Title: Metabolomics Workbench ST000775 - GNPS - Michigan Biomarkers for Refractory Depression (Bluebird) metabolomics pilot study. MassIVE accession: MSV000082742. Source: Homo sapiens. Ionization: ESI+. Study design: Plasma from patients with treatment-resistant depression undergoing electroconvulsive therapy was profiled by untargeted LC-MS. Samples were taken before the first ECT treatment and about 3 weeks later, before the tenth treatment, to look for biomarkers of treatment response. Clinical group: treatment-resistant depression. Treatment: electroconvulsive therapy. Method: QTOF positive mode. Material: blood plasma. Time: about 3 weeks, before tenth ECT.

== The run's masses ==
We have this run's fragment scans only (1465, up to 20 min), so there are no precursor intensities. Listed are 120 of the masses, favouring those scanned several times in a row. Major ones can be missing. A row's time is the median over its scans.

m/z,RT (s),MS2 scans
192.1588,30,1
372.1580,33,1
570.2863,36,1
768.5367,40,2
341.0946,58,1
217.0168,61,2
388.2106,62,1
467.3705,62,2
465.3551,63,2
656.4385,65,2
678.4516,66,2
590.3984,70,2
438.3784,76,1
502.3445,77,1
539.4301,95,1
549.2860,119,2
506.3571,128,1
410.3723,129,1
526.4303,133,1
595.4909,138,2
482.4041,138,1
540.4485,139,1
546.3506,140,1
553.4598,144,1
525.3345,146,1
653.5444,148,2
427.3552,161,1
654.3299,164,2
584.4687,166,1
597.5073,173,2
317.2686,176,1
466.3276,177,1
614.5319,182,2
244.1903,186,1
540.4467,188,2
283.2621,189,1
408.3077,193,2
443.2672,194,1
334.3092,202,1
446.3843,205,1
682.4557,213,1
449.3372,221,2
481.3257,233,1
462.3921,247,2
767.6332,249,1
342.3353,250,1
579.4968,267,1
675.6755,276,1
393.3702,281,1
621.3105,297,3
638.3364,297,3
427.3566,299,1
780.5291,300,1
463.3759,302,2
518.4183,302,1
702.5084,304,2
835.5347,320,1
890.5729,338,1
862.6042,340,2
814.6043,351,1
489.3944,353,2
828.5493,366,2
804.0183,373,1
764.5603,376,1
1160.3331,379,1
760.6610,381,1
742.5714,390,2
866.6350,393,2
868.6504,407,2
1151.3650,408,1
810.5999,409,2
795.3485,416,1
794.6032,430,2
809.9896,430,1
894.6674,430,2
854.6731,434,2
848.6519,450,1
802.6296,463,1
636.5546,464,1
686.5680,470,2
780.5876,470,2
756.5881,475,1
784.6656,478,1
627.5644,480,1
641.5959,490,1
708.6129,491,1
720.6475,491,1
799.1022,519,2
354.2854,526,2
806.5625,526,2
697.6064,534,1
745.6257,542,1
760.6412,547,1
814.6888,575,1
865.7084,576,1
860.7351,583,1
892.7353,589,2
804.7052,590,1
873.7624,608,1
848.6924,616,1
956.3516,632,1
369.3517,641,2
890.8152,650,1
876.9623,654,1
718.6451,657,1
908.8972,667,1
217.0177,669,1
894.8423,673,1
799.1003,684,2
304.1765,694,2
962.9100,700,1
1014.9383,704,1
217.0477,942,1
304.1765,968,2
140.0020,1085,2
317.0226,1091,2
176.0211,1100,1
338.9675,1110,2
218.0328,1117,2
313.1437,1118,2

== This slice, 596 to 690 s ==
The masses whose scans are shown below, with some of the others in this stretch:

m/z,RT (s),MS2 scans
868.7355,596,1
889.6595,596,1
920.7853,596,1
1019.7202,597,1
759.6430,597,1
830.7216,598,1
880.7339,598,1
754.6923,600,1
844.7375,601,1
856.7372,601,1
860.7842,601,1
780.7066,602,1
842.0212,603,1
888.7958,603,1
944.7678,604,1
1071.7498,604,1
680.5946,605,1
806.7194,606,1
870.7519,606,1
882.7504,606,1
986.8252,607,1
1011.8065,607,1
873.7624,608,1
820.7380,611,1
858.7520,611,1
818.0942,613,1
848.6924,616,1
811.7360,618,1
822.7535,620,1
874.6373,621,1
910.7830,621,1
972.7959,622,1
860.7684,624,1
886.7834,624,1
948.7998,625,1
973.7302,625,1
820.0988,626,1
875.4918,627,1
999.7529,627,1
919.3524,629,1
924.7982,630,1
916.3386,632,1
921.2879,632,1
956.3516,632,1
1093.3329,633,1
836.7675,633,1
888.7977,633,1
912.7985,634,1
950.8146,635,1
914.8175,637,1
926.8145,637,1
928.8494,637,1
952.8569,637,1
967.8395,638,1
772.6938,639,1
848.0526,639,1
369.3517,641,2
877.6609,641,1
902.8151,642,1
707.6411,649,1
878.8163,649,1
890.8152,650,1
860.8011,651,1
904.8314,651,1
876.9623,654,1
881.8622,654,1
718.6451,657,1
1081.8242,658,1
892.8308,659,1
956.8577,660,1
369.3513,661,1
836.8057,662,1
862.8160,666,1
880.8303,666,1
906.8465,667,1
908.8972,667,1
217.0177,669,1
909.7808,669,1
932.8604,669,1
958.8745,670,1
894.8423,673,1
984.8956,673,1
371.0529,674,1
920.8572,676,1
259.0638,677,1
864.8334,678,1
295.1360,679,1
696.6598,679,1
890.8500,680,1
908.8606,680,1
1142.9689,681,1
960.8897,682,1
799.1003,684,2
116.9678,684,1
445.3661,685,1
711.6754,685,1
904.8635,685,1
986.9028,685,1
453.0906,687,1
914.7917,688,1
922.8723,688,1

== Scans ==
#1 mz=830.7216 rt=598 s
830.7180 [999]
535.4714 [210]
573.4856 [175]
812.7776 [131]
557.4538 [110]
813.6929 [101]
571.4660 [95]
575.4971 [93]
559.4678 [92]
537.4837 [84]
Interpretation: [M+NH4]+ of TG 49:4, C52H92O6 (rule-based lipid annotation). Only the total of carbons and double bonds is known.
Assigned peaks: 535.4714 C34H63O4+ | 573.4856 C37H65O4+ | 830.7180 precursor

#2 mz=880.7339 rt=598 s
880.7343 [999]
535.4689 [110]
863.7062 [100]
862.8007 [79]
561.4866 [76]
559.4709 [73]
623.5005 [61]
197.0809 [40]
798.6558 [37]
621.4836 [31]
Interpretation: Ion formula C56H98NO6+; adduct and structure open.

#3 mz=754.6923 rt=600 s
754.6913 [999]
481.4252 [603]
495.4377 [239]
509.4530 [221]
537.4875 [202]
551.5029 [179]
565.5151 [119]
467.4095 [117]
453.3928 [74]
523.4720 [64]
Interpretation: triacylglycerol; TG 43:0; C46H88O6; [M+NH4]+.
Assigned peaks: 453.3928 C28H53O4+ | 467.4095 C29H55O4+ | 481.4252 C30H57O4+ | 523.4720 C33H63O4+ | 537.4875 C34H65O4+ | 551.5029 C35H67O4+ | 754.6913 precursor

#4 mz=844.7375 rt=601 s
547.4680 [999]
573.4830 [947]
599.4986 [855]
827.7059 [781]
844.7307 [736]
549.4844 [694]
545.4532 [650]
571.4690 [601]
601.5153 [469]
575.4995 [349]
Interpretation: Level 4: C53H98NO6+.

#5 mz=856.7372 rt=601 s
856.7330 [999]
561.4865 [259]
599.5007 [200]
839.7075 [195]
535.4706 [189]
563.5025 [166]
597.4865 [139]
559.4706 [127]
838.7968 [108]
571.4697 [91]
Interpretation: Precursor ion composition C54H98NO6+; no structure assigned.
Assigned peaks: 535.4706 C34H63O4+ | 559.4706 C36H63O4+ | 561.4865 C36H65O4+ | 563.5025 C36H67O4+ | 571.4697 C37H63O4+ | 597.4865 C39H65O4+ | 856.7330 precursor

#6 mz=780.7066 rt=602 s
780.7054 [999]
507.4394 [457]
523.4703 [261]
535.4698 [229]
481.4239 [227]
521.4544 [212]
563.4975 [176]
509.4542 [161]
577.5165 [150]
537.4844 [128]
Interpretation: Lipid: TG 45:1 (C48H90O6, [M+NH4]+).
Assigned peaks: 481.4239 C30H57O4+ | 507.4394 C32H59O4+ | 521.4544 C33H61O4+ | 523.4703 C33H63O4+ | 535.4698 C34H63O4+ | 577.5165 C37H69O4+ | 780.7054 precursor

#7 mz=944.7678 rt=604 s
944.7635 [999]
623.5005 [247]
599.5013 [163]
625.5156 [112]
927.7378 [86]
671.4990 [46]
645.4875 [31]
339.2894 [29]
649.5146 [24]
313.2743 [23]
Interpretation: The ion is best explained as C61H102NO6+.
Assigned peaks: 313.2743 C19H37O3+ | 339.2894 C21H39O3+ | 599.5013 C39H67O4+ | 645.4875 C43H65O4+ | 944.7635 precursor

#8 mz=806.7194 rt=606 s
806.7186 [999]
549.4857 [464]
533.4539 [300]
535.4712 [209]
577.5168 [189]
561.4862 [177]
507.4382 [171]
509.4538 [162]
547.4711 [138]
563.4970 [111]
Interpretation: Lipid: TG 47:2 (C50H92O6, [M+NH4]+).
Assigned peaks: 535.4712 C34H63O4+ | 547.4711 C35H63O4+ | 549.4857 C35H65O4+ | 561.4862 C36H65O4+ | 577.5168 C37H69O4+ | 806.7186 precursor

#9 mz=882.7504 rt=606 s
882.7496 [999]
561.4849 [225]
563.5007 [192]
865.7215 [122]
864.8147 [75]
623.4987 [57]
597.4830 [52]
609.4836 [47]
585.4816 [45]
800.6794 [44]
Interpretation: Precursor ion composition C56H100NO6+; no structure assigned.
Assigned peaks: 800.6794 C50H90NO6+ (C6H10 lost) | 882.7496 precursor

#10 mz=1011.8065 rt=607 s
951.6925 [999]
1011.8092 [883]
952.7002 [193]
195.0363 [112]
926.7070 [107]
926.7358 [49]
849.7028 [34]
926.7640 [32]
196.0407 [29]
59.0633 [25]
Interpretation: Ion formula probably C65H107N2O6+. This ion alone may not settle the call. Much of the strong signal is not assigned to this ion.

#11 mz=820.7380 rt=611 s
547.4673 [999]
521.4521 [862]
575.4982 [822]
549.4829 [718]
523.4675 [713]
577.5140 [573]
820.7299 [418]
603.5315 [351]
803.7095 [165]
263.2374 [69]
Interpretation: Ion formula C51H98NO6+; adduct and structure open. A better scan would help confirm this.

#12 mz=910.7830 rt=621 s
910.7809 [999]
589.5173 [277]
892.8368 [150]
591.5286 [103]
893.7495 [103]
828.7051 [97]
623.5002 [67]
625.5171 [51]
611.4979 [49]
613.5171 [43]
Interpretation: Ion formula C58H104NO6+; adduct and structure open.

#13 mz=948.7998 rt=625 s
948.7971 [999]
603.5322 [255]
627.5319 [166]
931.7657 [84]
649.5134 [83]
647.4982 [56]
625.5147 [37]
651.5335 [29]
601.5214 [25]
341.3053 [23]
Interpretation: Ion formula C61H106NO6+; adduct and structure open.

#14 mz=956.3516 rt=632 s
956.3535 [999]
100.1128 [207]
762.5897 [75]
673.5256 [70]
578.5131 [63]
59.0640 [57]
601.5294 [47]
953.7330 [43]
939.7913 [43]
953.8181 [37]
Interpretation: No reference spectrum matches. No formula scored well. By mass alone: 100.1128 C6H14N+.

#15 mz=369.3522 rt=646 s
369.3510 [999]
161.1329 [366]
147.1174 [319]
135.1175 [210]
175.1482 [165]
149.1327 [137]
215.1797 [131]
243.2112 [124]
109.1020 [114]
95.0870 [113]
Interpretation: Ion formula C27H45+; adduct and structure open. Likely class: Steroids and steroid derivatives.
Assigned peaks: 109.1020 C8H13+ | 135.1175 C10H15+ | 147.1174 C11H15+ | 149.1327 C11H17+ | 161.1329 C12H17+ | 175.1482 C13H19+ | 215.1797 C16H23+ | 243.2112 C18H27+ | 369.3510 precursor

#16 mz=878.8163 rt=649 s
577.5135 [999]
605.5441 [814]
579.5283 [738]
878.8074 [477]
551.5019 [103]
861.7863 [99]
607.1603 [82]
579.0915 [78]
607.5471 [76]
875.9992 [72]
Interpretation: Ion formula C55H108NO6+; adduct and structure open. A better scan would help confirm this.

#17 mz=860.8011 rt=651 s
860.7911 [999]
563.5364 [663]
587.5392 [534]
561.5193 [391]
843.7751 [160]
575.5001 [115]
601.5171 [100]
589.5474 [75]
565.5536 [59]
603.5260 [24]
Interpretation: Level 4: C55H106NO5+.
Assigned peaks: 565.5536 C37H73O3+ | 587.5392 C39H71O3+ | 589.5474 C38H71NO3+•

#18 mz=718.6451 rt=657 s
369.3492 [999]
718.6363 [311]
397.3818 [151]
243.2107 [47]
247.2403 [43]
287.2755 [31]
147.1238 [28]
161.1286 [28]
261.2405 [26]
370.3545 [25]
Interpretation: [M+NH4]+ of CE 22:4, C49H80O2 (rule-based lipid annotation).
Assigned peaks: 243.2107 C18H27+ | 397.3818 C29H49+

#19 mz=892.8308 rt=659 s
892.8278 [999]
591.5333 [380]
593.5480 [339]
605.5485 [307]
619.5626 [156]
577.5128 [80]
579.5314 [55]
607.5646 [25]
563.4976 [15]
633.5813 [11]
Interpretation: triacylglycerol; TG 53:1; C56H106O6; [M+NH4]+.
Assigned peaks: 591.5333 C38H71O4+ | 593.5480 C38H73O4+ | 605.5485 C39H73O4+ | 607.5646 C39H75O4+ | 892.8278 precursor

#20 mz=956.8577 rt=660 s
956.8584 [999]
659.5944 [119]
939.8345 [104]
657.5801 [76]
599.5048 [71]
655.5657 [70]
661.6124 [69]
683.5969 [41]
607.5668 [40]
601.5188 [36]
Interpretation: Lipid: TG 58:4 (C61H110O6, [M+NH4]+). Sum composition; the individual chains are not resolved.
Assigned peaks: 599.5048 C39H67O4+ | 601.5188 C39H69O4+ | 607.5668 C39H75O4+ | 655.5657 C43H75O4+ | 657.5801 C43H77O4+ | 661.6124 C43H81O4+ | 683.5969 C45H79O4+ | 939.8345 C61H111O6+ (NH3 lost) | 956.8584 precursor

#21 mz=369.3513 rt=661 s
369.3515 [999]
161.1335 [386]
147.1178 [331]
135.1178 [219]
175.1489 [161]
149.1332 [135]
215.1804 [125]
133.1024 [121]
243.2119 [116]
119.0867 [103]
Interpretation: Ion formula C27H45+; adduct and structure open.
Assigned peaks: 119.0867 C9H11+ | 133.1024 C10H13+ | 135.1178 C10H15+ | 147.1178 C11H15+ | 149.1332 C11H17+ | 161.1335 C12H17+ | 175.1489 C13H19+ | 215.1804 C16H23+ | 243.2119 C18H27+ | 369.3515 precursor

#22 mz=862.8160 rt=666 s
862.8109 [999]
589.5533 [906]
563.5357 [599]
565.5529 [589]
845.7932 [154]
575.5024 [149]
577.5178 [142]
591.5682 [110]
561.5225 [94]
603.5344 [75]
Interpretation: [M+NH4]+ of TG O-52:2, C55H104O5; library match, given at the level the spectrum supports. Only the total of carbons and double bonds is known.
Assigned peaks: 561.5225 C37H69O3+ | 577.5178 C37H69O4+ | 589.5533 C39H73O3+

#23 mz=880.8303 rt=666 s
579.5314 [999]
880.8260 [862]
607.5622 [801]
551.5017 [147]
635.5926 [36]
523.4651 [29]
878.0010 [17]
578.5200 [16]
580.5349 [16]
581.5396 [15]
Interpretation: Lipid: TG 52:0 (C55H106O6, [M+NH4]+).
Assigned peaks: 551.5017 C35H67O4+ | 880.8260 precursor

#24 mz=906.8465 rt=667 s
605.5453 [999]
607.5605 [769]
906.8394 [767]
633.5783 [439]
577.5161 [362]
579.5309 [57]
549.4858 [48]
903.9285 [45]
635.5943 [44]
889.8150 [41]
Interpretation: Level 3: TG 54:1 | C57H108O6 | [M+NH4]+.
Assigned peaks: 549.4858 C35H65O4+

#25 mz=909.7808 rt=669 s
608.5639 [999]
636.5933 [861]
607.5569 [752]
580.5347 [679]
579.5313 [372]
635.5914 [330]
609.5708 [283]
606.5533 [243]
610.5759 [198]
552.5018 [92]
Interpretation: Ion formula probably C57H106NaO6+. This ion alone may not settle the call.

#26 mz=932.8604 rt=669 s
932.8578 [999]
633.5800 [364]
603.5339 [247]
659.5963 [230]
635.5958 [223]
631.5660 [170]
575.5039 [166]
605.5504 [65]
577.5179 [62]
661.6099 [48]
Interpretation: triacylglycerol; TG 56:2; C59H110O6; [M+NH4]+.
Assigned peaks: 575.5039 C37H67O4+ | 577.5179 C37H69O4+ | 603.5339 C39H71O4+ | 605.5504 C39H73O4+ | 631.5660 C41H75O4+ | 633.5800 C41H77O4+ | 635.5958 C41H79O4+ | 659.5963 C43H79O4+ | 932.8578 precursor

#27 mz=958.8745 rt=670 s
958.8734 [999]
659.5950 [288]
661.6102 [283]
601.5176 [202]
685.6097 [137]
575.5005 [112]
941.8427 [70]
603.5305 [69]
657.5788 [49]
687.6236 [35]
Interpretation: The ion is best explained as C61H116NO6+.
Assigned peaks: 601.5176 C39H69O4+ | 657.5788 C43H77O4+ | 659.5950 C43H79O4+ | 661.6102 C43H81O4+ | 958.8734 precursor

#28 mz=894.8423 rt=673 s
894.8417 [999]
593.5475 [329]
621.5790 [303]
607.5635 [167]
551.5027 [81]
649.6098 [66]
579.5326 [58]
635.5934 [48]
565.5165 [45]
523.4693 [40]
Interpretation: Level 3: TG 53:0 | C56H108O6 | [M+NH4]+.
Assigned peaks: 551.5027 C35H67O4+ | 579.5326 C37H71O4+ | 607.5635 C39H75O4+ | 621.5790 C40H77O4+ | 894.8417 precursor

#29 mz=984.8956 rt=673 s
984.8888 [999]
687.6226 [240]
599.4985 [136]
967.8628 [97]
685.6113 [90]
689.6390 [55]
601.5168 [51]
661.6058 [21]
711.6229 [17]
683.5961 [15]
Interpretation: The ion is best explained as C63H118NO6+.
Assigned peaks: 601.5168 C39H69O4+ | 683.5961 C45H79O4+ | 685.6113 C45H81O4+ | 687.6226 C44H81NO4+• | 984.8888 precursor

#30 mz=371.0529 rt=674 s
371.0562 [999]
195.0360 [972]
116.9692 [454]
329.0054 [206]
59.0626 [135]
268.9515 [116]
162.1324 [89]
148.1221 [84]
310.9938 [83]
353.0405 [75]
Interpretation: Likely metal adduct ion.

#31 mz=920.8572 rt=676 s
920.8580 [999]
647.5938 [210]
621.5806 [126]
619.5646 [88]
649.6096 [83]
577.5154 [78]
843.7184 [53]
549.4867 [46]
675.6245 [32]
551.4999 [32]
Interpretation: Ion formula probably C58H112NO6+. The selected precursor is its M+2 isotope peak.

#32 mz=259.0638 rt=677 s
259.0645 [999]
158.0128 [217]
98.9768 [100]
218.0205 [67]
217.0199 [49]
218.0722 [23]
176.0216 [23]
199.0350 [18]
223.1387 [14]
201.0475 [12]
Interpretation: Likely iron adduct ion: FeC13H17NO+.

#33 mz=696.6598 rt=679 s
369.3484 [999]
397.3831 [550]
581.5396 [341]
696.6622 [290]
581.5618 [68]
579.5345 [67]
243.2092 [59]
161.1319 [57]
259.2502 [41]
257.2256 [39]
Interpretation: Ion formula C47H86NO2+; adduct and structure open. A better scan would help confirm this.

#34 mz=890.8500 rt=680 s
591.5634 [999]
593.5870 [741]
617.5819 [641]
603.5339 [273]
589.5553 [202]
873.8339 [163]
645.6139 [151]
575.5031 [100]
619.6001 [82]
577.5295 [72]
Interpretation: Ion formula C57H112NO5+; adduct and structure open. Likely class: Glycerolipids.
Assigned peaks: 589.5553 C39H73O3+ | 593.5870 C39H77O3+ | 619.6001 C41H79O3+ | 873.8339 C57H109O5+ (NH3 lost)

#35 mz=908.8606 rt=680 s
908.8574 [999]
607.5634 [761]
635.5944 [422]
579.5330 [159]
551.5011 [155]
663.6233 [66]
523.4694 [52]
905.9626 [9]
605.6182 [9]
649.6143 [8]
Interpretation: Level 3: TG 54:0 | C57H110O6 | [M+NH4]+. Sum composition; the individual chains are not resolved.
Assigned peaks: 551.5011 C35H67O4+ | 579.5330 C37H71O4+ | 607.5634 C39H75O4+ | 908.8574 precursor

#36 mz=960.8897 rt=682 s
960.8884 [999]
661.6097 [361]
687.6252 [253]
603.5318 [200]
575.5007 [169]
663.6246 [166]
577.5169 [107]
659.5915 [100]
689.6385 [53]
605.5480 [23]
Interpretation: triacylglycerol; TG 58:2; C61H114O6; [M+NH4]+.
Assigned peaks: 577.5169 C37H69O4+ | 605.5480 C39H73O4+ | 689.6385 C44H83NO4+• | 960.8884 precursor

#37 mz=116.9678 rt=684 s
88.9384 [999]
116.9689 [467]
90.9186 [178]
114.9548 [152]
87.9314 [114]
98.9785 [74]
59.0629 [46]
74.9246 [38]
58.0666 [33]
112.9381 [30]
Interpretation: Likely inorganic or metal-containing ion.

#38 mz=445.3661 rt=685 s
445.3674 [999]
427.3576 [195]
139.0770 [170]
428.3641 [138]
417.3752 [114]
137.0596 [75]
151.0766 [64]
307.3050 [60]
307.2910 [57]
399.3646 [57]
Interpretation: Ion formula C29H49O3+; adduct and structure open.
Structure candidates for C29H48O3 [M+H]+, most likely first: b-hydroxy-4b-methyl-5a-cholest-7-ene-4a-carboxylate, CC(C)CCCC(C)C1CCC2C3=CCC4C(C)(CCC(O)C4(C)C(=O)O)C3CCC21C: 0.10 | not listed: 0.90
Assigned peaks: 137.0596 C8H9O2+ | 151.0766 C9H11O2+ | 399.3646 C28H47O+ (CH2O2 lost) | 417.3752 C28H49O2+ (CO lost) | 427.3576 C29H47O2+ (H2O lost) | 428.3641 C29H48O2+• | 445.3674 precursor

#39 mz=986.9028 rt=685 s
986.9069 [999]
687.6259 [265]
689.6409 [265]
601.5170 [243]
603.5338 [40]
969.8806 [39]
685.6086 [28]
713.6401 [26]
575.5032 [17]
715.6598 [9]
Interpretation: triacylglycerol; TG 60:3; C63H116O6; [M+NH4]+.
Assigned peaks: 575.5032 C37H67O4+ | 601.5170 C39H69O4+ | 603.5338 C39H71O4+ | 687.6259 C45H83O4+ | 969.8806 C63H117O6+ (NH3 lost) | 986.9069 precursor

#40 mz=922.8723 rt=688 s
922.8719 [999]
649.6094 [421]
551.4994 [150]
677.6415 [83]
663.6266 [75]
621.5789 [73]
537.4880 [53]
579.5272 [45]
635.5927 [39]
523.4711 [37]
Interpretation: [M+NH4]+ of TG 55:0, C58H112O6 (rule-based lipid annotation).
Assigned peaks: 523.4711 C33H63O4+ | 537.4880 C34H65O4+ | 663.6266 C43H83O4+ | 677.6415 C44H85O4+ | 922.8719 precursor

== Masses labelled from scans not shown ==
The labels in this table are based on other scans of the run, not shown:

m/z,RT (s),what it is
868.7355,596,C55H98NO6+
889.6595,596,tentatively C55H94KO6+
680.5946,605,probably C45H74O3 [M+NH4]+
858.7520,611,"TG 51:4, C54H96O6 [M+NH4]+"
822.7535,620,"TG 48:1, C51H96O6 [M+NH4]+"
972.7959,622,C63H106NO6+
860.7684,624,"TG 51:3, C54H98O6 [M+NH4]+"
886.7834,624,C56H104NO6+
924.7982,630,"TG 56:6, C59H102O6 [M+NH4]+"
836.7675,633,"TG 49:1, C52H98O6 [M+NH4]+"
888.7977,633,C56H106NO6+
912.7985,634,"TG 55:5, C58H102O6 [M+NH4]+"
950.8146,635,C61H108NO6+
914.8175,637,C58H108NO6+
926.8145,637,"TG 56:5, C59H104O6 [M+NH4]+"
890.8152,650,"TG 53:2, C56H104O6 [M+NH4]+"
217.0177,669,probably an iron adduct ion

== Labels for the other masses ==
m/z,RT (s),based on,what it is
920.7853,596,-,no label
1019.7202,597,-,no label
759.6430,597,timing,probably [M+Na]+ of the molecule that gives 754.6923 (TG 43:0)
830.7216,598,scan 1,"TG 49:4, C52H92O6 [M+NH4]+"
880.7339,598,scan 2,probably C56H98NO6+
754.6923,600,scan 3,"TG 43:0, C46H88O6 [M+NH4]+"
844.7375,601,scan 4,C53H98NO6+
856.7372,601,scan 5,C54H98NO6+
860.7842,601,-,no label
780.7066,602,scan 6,"TG 45:1, C48H90O6 [M+NH4]+"
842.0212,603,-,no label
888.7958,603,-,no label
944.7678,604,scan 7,C61H102NO6+
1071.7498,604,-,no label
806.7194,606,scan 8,"TG 47:2, C50H92O6 [M+NH4]+"
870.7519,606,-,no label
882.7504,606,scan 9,C56H100NO6+
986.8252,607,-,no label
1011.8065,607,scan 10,tentatively C65H107N2O6+ (the spectrum may be mixed)
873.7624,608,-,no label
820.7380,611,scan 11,probably C51H98NO6+
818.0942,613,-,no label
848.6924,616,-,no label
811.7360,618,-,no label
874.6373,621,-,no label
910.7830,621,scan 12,probably C58H104NO6+
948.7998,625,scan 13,probably C61H106NO6+
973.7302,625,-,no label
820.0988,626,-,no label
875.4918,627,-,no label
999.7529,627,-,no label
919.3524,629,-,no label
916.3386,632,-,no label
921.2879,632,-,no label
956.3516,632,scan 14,no label
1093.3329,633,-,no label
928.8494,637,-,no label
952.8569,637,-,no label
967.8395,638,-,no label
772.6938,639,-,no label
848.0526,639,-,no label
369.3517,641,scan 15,C27H45+
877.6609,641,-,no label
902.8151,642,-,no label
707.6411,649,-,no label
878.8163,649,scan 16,probably C55H108NO6+
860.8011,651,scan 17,C55H106NO5+
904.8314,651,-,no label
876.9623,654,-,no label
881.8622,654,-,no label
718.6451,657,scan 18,"CE 22:4, C49H80O2 [M+NH4]+"
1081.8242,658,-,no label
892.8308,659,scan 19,"TG 53:1, C56H106O6 [M+NH4]+"
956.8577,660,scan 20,"TG 58:4, C61H110O6 [M+NH4]+"
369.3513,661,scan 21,C27H45+
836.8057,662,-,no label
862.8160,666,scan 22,"putatively TG O-52:2, C55H104O5 [M+NH4]+"
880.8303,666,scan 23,"TG 52:0, C55H106O6 [M+NH4]+"
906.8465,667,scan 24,"TG 54:1, C57H108O6 [M+NH4]+"
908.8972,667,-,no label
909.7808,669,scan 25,tentatively C57H106NaO6+
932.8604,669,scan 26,"TG 56:2, C59H110O6 [M+NH4]+"
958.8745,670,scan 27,C61H116NO6+
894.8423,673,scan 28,"TG 53:0, C56H108O6 [M+NH4]+"
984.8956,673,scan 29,C63H118NO6+
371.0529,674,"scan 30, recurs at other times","probably a metal adduct ion (perhaps background, or a peak's tail)"
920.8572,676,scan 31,perhaps an isotope peak of C58H112NO6+
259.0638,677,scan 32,probably an iron adduct ion
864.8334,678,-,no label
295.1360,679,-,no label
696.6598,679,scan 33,probably C47H86NO2+
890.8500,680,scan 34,C57H112NO5+
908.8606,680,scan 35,"TG 54:0, C57H110O6 [M+NH4]+"
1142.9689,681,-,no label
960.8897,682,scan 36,"TG 58:2, C61H114O6 [M+NH4]+"
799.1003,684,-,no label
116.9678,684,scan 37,probably an inorganic or metal-containing ion
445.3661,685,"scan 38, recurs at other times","C29H49O3+ (perhaps background, or a peak's tail)"
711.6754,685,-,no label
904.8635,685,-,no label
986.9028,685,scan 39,"TG 60:3, C63H116O6 [M+NH4]+"
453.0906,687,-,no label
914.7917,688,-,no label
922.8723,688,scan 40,"TG 55:0, C58H112O6 [M+NH4]+"

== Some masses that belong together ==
- At 600 s, 2 masses probably come from one molecule, TG 43:0 (C46H88O6): 754.6923 [M+NH4]+ and 759.6430 [M+Na]+.